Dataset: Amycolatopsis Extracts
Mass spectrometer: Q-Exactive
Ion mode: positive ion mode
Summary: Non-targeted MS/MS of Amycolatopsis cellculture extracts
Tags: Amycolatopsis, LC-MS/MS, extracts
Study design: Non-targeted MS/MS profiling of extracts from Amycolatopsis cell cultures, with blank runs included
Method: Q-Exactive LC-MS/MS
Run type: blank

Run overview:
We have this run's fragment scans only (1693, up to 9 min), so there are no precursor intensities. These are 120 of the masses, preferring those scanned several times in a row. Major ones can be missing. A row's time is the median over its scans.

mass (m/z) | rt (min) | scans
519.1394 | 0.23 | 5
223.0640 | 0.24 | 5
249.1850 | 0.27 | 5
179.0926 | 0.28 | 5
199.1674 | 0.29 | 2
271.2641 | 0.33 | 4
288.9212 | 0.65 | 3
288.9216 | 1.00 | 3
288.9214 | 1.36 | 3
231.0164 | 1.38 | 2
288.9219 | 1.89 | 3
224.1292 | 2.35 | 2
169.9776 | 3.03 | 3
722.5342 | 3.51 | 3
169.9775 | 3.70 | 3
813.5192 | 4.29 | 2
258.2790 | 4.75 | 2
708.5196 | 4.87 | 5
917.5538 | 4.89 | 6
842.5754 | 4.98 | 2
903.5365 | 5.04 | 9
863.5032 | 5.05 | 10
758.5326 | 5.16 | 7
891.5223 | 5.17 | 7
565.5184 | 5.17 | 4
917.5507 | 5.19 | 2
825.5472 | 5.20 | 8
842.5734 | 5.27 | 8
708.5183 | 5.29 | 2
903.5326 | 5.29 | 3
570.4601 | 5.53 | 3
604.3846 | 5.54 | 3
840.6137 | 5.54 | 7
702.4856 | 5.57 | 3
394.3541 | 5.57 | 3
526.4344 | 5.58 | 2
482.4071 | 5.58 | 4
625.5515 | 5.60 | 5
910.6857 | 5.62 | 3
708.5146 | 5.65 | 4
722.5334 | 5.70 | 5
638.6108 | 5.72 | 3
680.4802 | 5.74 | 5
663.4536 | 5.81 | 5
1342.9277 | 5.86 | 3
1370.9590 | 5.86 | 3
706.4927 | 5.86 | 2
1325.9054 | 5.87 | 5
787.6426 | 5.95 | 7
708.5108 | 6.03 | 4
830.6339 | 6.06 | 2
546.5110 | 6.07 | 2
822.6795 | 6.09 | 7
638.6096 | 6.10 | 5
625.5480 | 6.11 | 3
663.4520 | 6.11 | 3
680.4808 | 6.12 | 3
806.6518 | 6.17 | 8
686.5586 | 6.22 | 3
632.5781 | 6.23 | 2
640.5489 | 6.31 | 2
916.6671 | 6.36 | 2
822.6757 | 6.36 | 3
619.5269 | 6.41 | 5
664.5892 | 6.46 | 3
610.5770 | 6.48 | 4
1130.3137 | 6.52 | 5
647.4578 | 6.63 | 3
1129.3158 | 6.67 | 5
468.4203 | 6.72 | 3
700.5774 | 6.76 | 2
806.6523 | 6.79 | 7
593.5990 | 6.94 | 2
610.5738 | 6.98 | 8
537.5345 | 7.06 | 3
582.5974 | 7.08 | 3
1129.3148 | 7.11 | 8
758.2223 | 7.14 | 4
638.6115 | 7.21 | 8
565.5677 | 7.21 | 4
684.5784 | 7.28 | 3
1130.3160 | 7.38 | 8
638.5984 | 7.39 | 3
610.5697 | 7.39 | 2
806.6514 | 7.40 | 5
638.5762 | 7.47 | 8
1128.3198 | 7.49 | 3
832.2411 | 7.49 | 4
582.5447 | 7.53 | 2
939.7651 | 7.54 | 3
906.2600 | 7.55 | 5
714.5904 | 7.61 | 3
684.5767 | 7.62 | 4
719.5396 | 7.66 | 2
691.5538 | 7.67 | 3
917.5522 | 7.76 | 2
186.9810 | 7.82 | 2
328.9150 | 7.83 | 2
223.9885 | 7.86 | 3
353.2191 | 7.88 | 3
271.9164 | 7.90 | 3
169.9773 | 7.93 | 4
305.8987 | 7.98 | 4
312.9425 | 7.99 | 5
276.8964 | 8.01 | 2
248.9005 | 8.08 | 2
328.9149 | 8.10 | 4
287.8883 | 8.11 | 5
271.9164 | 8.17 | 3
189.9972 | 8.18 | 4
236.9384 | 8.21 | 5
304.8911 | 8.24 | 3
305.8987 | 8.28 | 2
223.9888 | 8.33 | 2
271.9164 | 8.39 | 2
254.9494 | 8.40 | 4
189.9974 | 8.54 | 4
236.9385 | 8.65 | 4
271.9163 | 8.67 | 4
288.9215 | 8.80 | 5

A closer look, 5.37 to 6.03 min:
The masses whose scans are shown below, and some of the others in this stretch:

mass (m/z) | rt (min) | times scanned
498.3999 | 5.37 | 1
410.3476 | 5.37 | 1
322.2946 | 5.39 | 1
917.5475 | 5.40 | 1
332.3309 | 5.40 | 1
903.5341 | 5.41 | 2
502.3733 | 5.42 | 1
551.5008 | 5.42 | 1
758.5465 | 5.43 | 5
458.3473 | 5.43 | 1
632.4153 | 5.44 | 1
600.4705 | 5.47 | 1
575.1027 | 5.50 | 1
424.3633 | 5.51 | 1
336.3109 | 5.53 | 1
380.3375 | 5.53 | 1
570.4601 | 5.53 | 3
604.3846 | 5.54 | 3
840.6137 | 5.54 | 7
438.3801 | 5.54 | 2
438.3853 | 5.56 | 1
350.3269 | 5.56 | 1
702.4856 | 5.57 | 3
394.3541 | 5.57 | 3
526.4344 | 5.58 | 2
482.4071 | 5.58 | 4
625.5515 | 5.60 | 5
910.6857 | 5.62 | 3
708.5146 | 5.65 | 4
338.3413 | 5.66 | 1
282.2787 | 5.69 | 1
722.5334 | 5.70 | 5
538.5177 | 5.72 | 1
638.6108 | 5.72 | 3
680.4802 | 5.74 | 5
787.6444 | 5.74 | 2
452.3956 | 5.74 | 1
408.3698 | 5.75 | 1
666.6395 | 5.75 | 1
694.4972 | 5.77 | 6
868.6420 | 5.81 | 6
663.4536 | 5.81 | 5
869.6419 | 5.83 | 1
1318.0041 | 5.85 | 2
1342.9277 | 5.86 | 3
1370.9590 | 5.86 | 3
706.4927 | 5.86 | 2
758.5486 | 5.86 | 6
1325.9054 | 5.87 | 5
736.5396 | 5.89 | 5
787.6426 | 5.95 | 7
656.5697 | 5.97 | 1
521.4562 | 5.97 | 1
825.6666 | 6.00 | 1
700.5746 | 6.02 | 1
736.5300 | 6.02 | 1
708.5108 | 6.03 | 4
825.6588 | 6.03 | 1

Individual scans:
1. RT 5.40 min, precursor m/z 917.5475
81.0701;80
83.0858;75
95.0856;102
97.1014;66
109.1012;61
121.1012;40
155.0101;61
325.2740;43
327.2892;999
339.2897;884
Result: Ion formula probably C44H87O15P2+. Confidence 0.72.
Peaks: 81.0701: C6H9+ | 83.0858: C6H11+ | 95.0856: C7H11+ | 97.1014: C7H13+ | 109.1012: C8H13+ | 121.1012: C9H13+ | 155.0101: C3H8O5P+ | 325.2740: C20H37O3+ | 327.2892: C20H39O3+ | 339.2897: C21H39O3+

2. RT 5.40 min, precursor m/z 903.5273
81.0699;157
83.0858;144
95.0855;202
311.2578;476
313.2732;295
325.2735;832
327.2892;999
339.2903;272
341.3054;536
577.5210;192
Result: Low-mass fragments fit 83.0858 C6H11+.

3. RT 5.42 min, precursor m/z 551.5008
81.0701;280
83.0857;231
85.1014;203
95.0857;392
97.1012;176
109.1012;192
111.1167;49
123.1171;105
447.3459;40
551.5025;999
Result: Ion formula probably C35H67O4+. Confidence 0.70. Class: Glycerolipids.
Peaks: 81.0701: C6H9+ | 83.0857: C6H11+ | 85.1014: C6H13+ | 95.0857: C7H11+ | 97.1012: C7H13+ | 109.1012: C8H13+ | 111.1167: C8H15+ | 123.1171: C9H15+ | 551.5025: C35H67O4+ precursor

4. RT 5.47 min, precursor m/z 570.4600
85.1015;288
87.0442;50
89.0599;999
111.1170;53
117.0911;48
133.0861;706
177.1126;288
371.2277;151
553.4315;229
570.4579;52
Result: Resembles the [M+NH4]+ spectrum of Polidocanol (CCCCCCCCCCCCOCCOCCOCCOCCOCCOCCOCCOCCOCCO, m/z 600.4681); the precursor differs by -CH2O. So [M+NH4]+ of C29H60O9. The link is tentative.
Peaks: 85.1015: C6H13+ | 87.0442: C4H7O2+ | 89.0599: C4H9O2+ | 111.1170: C8H15+ | 117.0911: C6H13O2+ | 133.0861: C6H13O3+ | 177.1126: C8H17O4+ | 371.2277: C16H35O9+ | 553.4315: C29H61O9+ (loss of NH3) | 570.4579: C29H64NO9+ precursor

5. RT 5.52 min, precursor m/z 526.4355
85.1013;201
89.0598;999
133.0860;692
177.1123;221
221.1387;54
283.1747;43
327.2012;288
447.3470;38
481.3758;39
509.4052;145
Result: Ion C27H60NO8+, likely [M+NH4]+ of C27H56O8; structure open. Confidence 0.97. Class: Organooxygen compounds.
Possible structures for C27H56O8 [M+NH4]+ (probability): CCCCCCCCCCCCCOCCOCCOCCOCCOCCOCCOCCO, p=19% | CCCCCCCCCCCC(C)OCCOCCOCCOCCOCCOCCOCCO (in silico), p=10% | none of these, p=71%
Peaks: 85.1013: C6H13+ | 283.1747: C12H27O7+ | 327.2012: C14H31O8+ | 509.4052: C27H57O8+ (loss of NH3)

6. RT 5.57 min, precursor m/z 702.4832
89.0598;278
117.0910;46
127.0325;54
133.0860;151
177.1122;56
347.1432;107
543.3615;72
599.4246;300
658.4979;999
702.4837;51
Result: Ion formula probably C37H68NO11+. This scan alone may not settle the call.

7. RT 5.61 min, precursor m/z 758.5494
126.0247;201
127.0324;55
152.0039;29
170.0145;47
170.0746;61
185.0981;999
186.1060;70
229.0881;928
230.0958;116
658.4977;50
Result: Tentative formulas, best first: C45H77NO6P+ 0.12.

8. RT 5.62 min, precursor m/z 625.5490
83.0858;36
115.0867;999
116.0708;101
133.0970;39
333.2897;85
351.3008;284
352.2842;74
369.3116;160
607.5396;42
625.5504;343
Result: Tentatively CCCCCCCCCCCCCCCC(=O)OC(CCCCCCCCCCCCC)CC(=O)NC(CCCN)C(=O)O or a related isomer (C37H72N2O5, [M+H]+). Confidence 0.52. Class: Carboxylic acids and derivatives.
Possible structures for C37H72N2O5 [M+H]+ (probability): CCCCCCCCCCCCCCCC(=O)OC(CCCCCCCCCCCCC)CC(=O)NC(CCCN)C(=O)O, p=42% | CCCCCCCCCCCCCCCC(=O)OC(CCCCCCCC)CCCCCCC(=O)NC(CCCN)C(=O)O, p=4% | none of these, p=54%
Peaks: 115.0867: C5H11N2O+ | 116.0708: C5H10NO2+ | 333.2897: C21H37N2O+ | 351.3008: C21H39N2O2+ | 352.2842: C21H38NO3+ | 369.3116: C21H41N2O3+ | 607.5396: C37H71N2O4+ (loss of H2O) | 625.5504: C37H73N2O5+ precursor

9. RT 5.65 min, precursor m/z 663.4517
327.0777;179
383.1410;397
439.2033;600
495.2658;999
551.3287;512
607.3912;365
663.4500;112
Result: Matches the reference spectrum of Tris(2,4-di-tert-butylphenyl)phosphate. Formula C42H63O4P, ion [M+H]+, structure CC(C)(C)c1ccc(OP(=O)(Oc2ccc(C(C)(C)C)cc2C(C)(C)C)Oc2ccc(C(C)(C)C)cc2C(C)(C)C)c(C(C)(C)C)c1. Class: Organic phosphoric acids and derivatives.
Peaks: 383.1410: C22H24O4P+ | 439.2033: C26H32O4P+ | 495.2658: C30H40O4P+ | 551.3287: C34H48O4P+ | 607.3912: C38H56O4P+ (loss of C4H8) | 663.4500: C42H64O4P+ precursor

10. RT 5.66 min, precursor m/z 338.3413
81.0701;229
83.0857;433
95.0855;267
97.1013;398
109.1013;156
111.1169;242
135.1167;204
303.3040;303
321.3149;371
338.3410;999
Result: Ion C22H44NO+, likely [M+H]+ of C22H43NO; structure open. Confidence 0.96.
Peaks: 81.0701: C6H9+ | 83.0857: C6H11+ | 95.0855: C7H11+ | 97.1013: C7H13+ | 109.1013: C8H13+ | 111.1169: C8H15+ | 135.1167: C10H15+ | 303.3040: C22H39+ (loss of H2O + NH3) | 321.3149: C22H41O+ (loss of NH3) | 338.3410: C22H44NO+ precursor

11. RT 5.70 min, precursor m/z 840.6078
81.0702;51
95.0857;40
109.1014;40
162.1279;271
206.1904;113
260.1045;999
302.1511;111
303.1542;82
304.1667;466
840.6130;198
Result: Ion formula probably C41H87NNaO14+. Another ion of the same compound would help confirm this. Confidence 0.67.
Peaks: 81.0702: C6H9+ | 95.0857: C7H11+ | 162.1279: C11H16N+

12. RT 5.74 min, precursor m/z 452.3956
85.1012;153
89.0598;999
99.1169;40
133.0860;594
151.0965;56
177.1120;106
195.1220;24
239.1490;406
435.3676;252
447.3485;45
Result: [M+NH4]+ of C24H50O6; probably CCCCCCCCCCCCCCOCCOCCOCCOCCOCCO or a near isomer. Confidence 0.74. Class: Organooxygen compounds.
Peaks: 85.1012: C6H13+ | 151.0965: C6H15O4+ | 239.1490: C10H23O6+ | 435.3676: C24H51O6+ (loss of NH3)

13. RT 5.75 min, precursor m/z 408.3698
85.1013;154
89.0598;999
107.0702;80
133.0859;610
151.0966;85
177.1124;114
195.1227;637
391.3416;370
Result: Tentatively 2-[2-[2-(2-tetradecoxyethoxy)ethoxy]ethoxy]ethanol, CCCCCCCCCCCCCCOCCOCCOCCOCCO or a related isomer (C22H46O5, [M+NH4]+). Confidence 0.69. Class: Organooxygen compounds.
Peaks: 85.1013: C6H13+ | 107.0702: C4H11O3+ | 151.0966: C6H15O4+ | 195.1227: C8H19O5+ | 391.3416: C22H47O5+ (loss of NH3)

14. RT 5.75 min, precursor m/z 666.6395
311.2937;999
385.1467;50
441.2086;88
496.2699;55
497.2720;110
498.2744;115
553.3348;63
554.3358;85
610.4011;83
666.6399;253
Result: Ion formula probably C42H84NO4+. Confidence 0.66.
Possible structures for C42H84NO4 [M]+ (probability): dimethylbis[2-(octadecanoyloxy)ethyl]azanium, CCCCCCCCCCCCCCCCCC(=O)OCC[N+](C)(C)CCOC(=O)CCCCCCCCCCCCCCCCC, p=36% | none of these, p=64%
Peaks: 311.2937: C20H39O2+ | 666.6399: C42H84NO4+ precursor

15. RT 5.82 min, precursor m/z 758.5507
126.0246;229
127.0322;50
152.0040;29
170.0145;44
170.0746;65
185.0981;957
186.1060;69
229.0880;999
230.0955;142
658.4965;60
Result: Tentative formulas, best first: C45H77NO6P+ 0.12.

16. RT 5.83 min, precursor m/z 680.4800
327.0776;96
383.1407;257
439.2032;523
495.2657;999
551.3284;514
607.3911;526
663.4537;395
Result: Comes out with scan 9, and together they fit one molecule, C42H63O4P, as [M+H]+ there and [M+NH4]+ here. Likely Tris(2,4-di-tert-butylphenyl)phosphate, CC(C)(C)c1ccc(OP(=O)(Oc2ccc(C(C)(C)C)cc2C(C)(C)C)Oc2ccc(C(C)(C)C)cc2C(C)(C)C)c(C(C)(C)C)c1 (C42H63O4P, [M+NH4]+). Confidence 0.84. Class: Organic phosphoric acids and derivatives.
Possible structures for C42H63O4P [M+NH4]+ (probability): Tris(2,4-di-tert-butylphenyl)phosphate, CC(C)(C)c1ccc(OP(=O)(Oc2ccc(C(C)(C)C)cc2C(C)(C)C)Oc2ccc(C(C)(C)C)cc2C(C)(C)C)c(C(C)(C)C)c1, p=84% | none of these, p=16%
Peaks: 383.1407: C22H24O4P+ | 439.2032: C26H32O4P+ | 495.2657: C30H40O4P+ | 551.3284: C34H48O4P+ | 607.3911: C38H56O4P+ (loss of C4H11N) | 663.4537: C42H64O4P+ (loss of NH3)

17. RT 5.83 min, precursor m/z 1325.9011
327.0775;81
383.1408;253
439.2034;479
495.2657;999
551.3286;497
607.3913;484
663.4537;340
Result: Appears at about the same time as scan 9, and the two masses fit one molecule, C42H63O4P, as [M+H]+ there and [2M+H]+ here. Likely Tris(2,4-di-tert-butylphenyl)phosphate, CC(C)(C)c1ccc(OP(=O)(Oc2ccc(C(C)(C)C)cc2C(C)(C)C)Oc2ccc(C(C)(C)C)cc2C(C)(C)C)c(C(C)(C)C)c1 (C42H63O4P, [2M+H]+). Another ion of the same compound would help confirm this. Confidence 0.74.

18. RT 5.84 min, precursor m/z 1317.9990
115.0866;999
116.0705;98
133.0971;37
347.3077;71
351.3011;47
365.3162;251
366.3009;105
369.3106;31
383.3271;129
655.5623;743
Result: Low-mass fragments fit 116.0705 C5H10NO2+, 115.0866 C5H11N2O+.

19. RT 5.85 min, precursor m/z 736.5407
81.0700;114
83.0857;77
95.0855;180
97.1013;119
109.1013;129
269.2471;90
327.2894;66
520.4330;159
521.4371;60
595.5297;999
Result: Tentative formulas, best first: C42H74NO9+ 0.25. Low-mass fragments fit 97.1013 C7H13+, 83.0857 C6H11+.

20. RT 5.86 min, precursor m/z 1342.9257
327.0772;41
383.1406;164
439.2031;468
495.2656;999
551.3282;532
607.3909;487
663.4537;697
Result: This mass peaks at the same time as that of scan 9, and together they fit one molecule, C42H63O4P, as [M+H]+ there and [2M+NH4]+ here. The ion is then C84H130NO8P2+.

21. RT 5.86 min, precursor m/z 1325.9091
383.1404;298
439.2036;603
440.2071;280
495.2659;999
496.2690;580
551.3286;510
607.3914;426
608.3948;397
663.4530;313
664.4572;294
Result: This mass peaks at the same time as that of scan 9, and together they fit one molecule, C42H63O4P, as [M+H]+ there and [2M+H]+ here. Likely Tris(2,4-di-tert-butylphenyl)phosphate, CC(C)(C)c1ccc(OP(=O)(Oc2ccc(C(C)(C)C)cc2C(C)(C)C)Oc2ccc(C(C)(C)C)cc2C(C)(C)C)c(C(C)(C)C)c1 (C42H63O4P, [2M+H]+). Another ion of the same compound would help confirm this. Confidence 0.73.

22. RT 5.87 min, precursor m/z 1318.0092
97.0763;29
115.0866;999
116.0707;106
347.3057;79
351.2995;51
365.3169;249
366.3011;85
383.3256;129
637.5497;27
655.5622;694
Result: Low-mass fragments fit 116.0707 C5H10NO2+, 115.0866 C5H11N2O+.

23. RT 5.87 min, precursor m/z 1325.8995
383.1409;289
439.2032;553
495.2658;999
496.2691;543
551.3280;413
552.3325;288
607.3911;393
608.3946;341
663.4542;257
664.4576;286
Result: This mass peaks at the same time as that of scan 9, and the two masses fit one molecule, C42H63O4P, as [M+H]+ there and [2M+H]+ here. Likely Tris(2,4-di-tert-butylphenyl)phosphate, CC(C)(C)c1ccc(OP(=O)(Oc2ccc(C(C)(C)C)cc2C(C)(C)C)Oc2ccc(C(C)(C)C)cc2C(C)(C)C)c(C(C)(C)C)c1 (C42H63O4P, [2M+H]+). Another ion of the same compound would help confirm this. Confidence 0.74.

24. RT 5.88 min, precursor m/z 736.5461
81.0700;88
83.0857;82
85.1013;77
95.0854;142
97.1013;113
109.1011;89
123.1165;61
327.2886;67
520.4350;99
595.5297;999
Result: Ion formula probably C37H79NNaO11+. Another ion of the same compound would help confirm this. Confidence 0.84.
Peaks: 81.0700: C6H9+ | 83.0857: C6H11+ | 85.1013: C6H13+ | 95.0854: C7H11+ | 97.1013: C7H13+ | 109.1011: C8H13+ | 123.1165: C9H15+ | 327.2886: C20H39O3+ | 595.5297: C35H72NaO5+

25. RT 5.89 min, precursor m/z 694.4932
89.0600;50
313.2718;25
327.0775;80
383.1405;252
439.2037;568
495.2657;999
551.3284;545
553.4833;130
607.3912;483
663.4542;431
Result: Tentative formulas, best first: C36H72NO9S+ 0.16. Losses from the precursor: CH5N to 663.4542. Low-mass fragments fit 89.0600 C4H9O2+.

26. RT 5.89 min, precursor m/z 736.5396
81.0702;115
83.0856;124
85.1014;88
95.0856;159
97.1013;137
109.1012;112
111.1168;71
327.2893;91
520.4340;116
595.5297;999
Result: Tentative formulas, best first: C42H74NO9+ 0.12. Low-mass fragments fit 111.1168 C8H15+, 97.1013 C7H13+, 85.1014 C6H13+, 83.0856 C6H11+.

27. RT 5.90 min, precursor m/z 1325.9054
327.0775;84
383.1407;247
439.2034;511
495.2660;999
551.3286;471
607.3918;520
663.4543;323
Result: This mass peaks at the same time as that of scan 9, and the two masses fit one molecule, C42H63O4P, as [M+H]+ there and [2M+H]+ here. Likely Tris(2,4-di-tert-butylphenyl)phosphate, CC(C)(C)c1ccc(OP(=O)(Oc2ccc(C(C)(C)C)cc2C(C)(C)C)Oc2ccc(C(C)(C)C)cc2C(C)(C)C)c(C(C)(C)C)c1 (C42H63O4P, [2M+H]+). Another ion of the same compound would help confirm this. Confidence 0.74.

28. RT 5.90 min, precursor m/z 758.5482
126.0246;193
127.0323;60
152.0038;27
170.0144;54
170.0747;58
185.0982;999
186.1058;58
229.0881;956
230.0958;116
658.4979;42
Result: Tentative formulas, best first: C45H77NO6P+ 0.13.

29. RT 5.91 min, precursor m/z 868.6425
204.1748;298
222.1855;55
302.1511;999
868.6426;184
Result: Ion formula probably C43H91NNaO14+. Another ion of the same compound would help confirm this. Confidence 0.78.

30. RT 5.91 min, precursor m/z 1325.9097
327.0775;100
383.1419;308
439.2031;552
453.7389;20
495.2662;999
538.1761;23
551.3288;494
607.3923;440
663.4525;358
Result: This mass peaks at the same time as that of scan 9, and the two masses fit one molecule, C42H63O4P, as [M+H]+ there and [2M+H]+ here. Likely Tris(2,4-di-tert-butylphenyl)phosphate, CC(C)(C)c1ccc(OP(=O)(Oc2ccc(C(C)(C)C)cc2C(C)(C)C)Oc2ccc(C(C)(C)C)cc2C(C)(C)C)c(C(C)(C)C)c1 (C42H63O4P, [2M+H]+). Another ion of the same compound would help confirm this. Confidence 0.74.

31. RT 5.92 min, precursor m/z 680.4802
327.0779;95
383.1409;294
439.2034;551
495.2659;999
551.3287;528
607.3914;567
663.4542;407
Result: This mass peaks at the same time as that of scan 9, and the two masses fit one molecule, C42H63O4P, as [M+H]+ there and [M+NH4]+ here. Likely Tris(2,4-di-tert-butylphenyl)phosphate, CC(C)(C)c1ccc(OP(=O)(Oc2ccc(C(C)(C)C)cc2C(C)(C)C)Oc2ccc(C(C)(C)C)cc2C(C)(C)C)c(C(C)(C)C)c1 (C42H63O4P, [M+NH4]+). Confidence 0.84. Class: Organic phosphoric acids and derivatives.
Possible structures for C42H63O4P [M+NH4]+ (probability): Tris(2,4-di-tert-butylphenyl)phosphate, CC(C)(C)c1ccc(OP(=O)(Oc2ccc(C(C)(C)C)cc2C(C)(C)C)Oc2ccc(C(C)(C)C)cc2C(C)(C)C)c(C(C)(C)C)c1, p=84% | none of these, p=16%
Peaks: 383.1409: C22H24O4P+ | 439.2034: C26H32O4P+ | 495.2659: C30H40O4P+ | 551.3287: C34H48O4P+ | 607.3914: C38H56O4P+ (loss of C4H11N) | 663.4542: C42H64O4P+ (loss of NH3)

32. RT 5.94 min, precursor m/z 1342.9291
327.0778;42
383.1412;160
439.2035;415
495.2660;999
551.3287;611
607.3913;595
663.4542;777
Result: This mass peaks at the same time as that of scan 9, and together they fit one molecule, C42H63O4P, as [M+H]+ there and [2M+NH4]+ here. The ion is then C84H130NO8P2+.

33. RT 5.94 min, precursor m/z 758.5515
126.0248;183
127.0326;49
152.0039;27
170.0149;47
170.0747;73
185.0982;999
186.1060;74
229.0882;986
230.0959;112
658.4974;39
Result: Tentative formulas, best first: C45H77NO6P+ 0.12.

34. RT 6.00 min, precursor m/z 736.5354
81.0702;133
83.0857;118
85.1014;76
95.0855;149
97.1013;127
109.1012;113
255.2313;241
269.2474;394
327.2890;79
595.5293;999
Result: Tentative formulas, best first: C42H74NO9+ 0.16. Low-mass fragments fit 97.1013 C7H13+, 85.1014 C6H13+, 83.0857 C6H11+.

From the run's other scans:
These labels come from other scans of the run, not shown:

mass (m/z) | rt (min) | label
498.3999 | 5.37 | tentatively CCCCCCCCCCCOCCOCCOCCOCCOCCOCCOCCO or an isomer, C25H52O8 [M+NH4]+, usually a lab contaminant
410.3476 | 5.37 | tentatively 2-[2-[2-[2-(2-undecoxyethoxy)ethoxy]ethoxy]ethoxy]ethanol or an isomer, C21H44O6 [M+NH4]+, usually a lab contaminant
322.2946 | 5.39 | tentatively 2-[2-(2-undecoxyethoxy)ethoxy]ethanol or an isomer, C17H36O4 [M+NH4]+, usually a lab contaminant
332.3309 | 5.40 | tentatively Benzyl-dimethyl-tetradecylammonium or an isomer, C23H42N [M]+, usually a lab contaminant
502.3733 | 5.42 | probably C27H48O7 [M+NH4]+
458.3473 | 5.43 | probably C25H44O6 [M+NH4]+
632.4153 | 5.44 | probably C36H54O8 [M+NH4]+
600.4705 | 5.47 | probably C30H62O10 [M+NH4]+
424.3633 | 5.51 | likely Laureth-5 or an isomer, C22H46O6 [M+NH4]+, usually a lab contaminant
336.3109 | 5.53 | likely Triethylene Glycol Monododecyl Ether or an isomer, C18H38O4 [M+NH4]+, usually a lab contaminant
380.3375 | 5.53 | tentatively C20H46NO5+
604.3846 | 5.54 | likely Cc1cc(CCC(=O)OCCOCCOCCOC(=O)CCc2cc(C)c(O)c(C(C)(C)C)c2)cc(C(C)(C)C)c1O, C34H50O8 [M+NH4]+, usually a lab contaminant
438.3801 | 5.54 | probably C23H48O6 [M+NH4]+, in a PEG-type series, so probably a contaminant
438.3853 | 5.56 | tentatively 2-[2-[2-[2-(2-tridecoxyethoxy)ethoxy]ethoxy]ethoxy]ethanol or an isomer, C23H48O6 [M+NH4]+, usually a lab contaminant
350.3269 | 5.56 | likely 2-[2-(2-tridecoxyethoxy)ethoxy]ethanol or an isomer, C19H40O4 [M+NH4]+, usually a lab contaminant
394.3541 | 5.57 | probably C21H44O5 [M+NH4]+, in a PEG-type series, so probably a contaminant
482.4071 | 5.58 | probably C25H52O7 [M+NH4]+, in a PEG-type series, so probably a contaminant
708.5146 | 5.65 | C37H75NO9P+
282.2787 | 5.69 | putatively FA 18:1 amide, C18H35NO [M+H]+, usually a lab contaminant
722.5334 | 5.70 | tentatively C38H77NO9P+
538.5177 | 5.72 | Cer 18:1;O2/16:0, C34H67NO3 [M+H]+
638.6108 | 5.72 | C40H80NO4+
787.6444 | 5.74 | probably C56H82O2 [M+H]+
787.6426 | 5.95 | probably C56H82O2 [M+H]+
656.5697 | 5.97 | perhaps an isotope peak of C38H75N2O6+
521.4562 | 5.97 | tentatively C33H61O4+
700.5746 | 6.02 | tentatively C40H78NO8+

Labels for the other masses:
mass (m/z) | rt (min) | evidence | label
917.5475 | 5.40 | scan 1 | tentatively C44H87O15P2+
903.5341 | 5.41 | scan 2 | unknown
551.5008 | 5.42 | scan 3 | tentatively C35H67O4+
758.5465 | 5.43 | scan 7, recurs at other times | unknown (perhaps background, or a peak's tail)
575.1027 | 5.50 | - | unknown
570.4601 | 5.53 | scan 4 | probably C29H60O9 [M+NH4]+, in a PEG-type series, so probably a contaminant
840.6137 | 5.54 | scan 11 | tentatively C41H87NNaO14+
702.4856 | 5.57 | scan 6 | tentatively C37H68NO11+
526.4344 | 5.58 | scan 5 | probably C27H56O8 [M+NH4]+, in a PEG-type series, so probably a contaminant
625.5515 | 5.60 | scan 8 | tentatively CCCCCCCCCCCCCCCC(=O)OC(CCCCCCCCCCCCC)CC(=O)NC(CCCN)C(=O)O or an isomer, C37H72N2O5 [M+H]+
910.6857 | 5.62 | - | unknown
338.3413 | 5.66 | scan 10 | probably C22H43NO [M+H]+
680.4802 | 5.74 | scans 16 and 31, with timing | probably [M+NH4]+ of the molecule that gives 663.4536 (putatively Tris(2,4-di-tert-butylphenyl)phosphate), usually a lab contaminant
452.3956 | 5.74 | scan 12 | likely CCCCCCCCCCCCCCOCCOCCOCCOCCOCCO or an isomer, C24H50O6 [M+NH4]+, usually a lab contaminant
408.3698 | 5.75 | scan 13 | tentatively 2-[2-[2-(2-tetradecoxyethoxy)ethoxy]ethoxy]ethanol or an isomer, C22H46O5 [M+NH4]+, usually a lab contaminant
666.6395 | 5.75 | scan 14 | tentatively C42H84NO4+
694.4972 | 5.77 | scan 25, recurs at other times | unknown (perhaps background, or a peak's tail)
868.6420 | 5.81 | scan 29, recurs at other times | tentatively C43H91NNaO14+ (perhaps background, or a peak's tail)
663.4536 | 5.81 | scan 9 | putatively Tris(2,4-di-tert-butylphenyl)phosphate, C42H63O4P [M+H]+, usually a lab contaminant
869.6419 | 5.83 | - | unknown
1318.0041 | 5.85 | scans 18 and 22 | unknown
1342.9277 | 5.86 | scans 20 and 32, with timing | probably [2M+NH4]+ of the molecule that gives 663.4536 (putatively Tris(2,4-di-tert-butylphenyl)phosphate), usually a lab contaminant
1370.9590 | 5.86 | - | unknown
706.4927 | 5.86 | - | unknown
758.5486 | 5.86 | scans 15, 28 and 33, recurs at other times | unknown (perhaps background, or a peak's tail)
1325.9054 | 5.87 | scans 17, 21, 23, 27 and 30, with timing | probably [2M+H]+ of the molecule that gives 663.4536 (putatively Tris(2,4-di-tert-butylphenyl)phosphate), usually a lab contaminant
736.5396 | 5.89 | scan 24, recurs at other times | tentatively C37H79NNaO11+ (perhaps background, or a peak's tail)
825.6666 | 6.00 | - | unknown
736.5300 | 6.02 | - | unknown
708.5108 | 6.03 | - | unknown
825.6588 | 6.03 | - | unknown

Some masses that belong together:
- At 5.81 min, 4 masses probably come from one molecule, putatively Tris(2,4-di-tert-butylphenyl)phosphate (C42H63O4P), usually a lab contaminant: 663.4536 [M+H]+, 680.4802 [M+NH4]+, 1325.9054 [2M+H]+ and 1342.9277 [2M+NH4]+.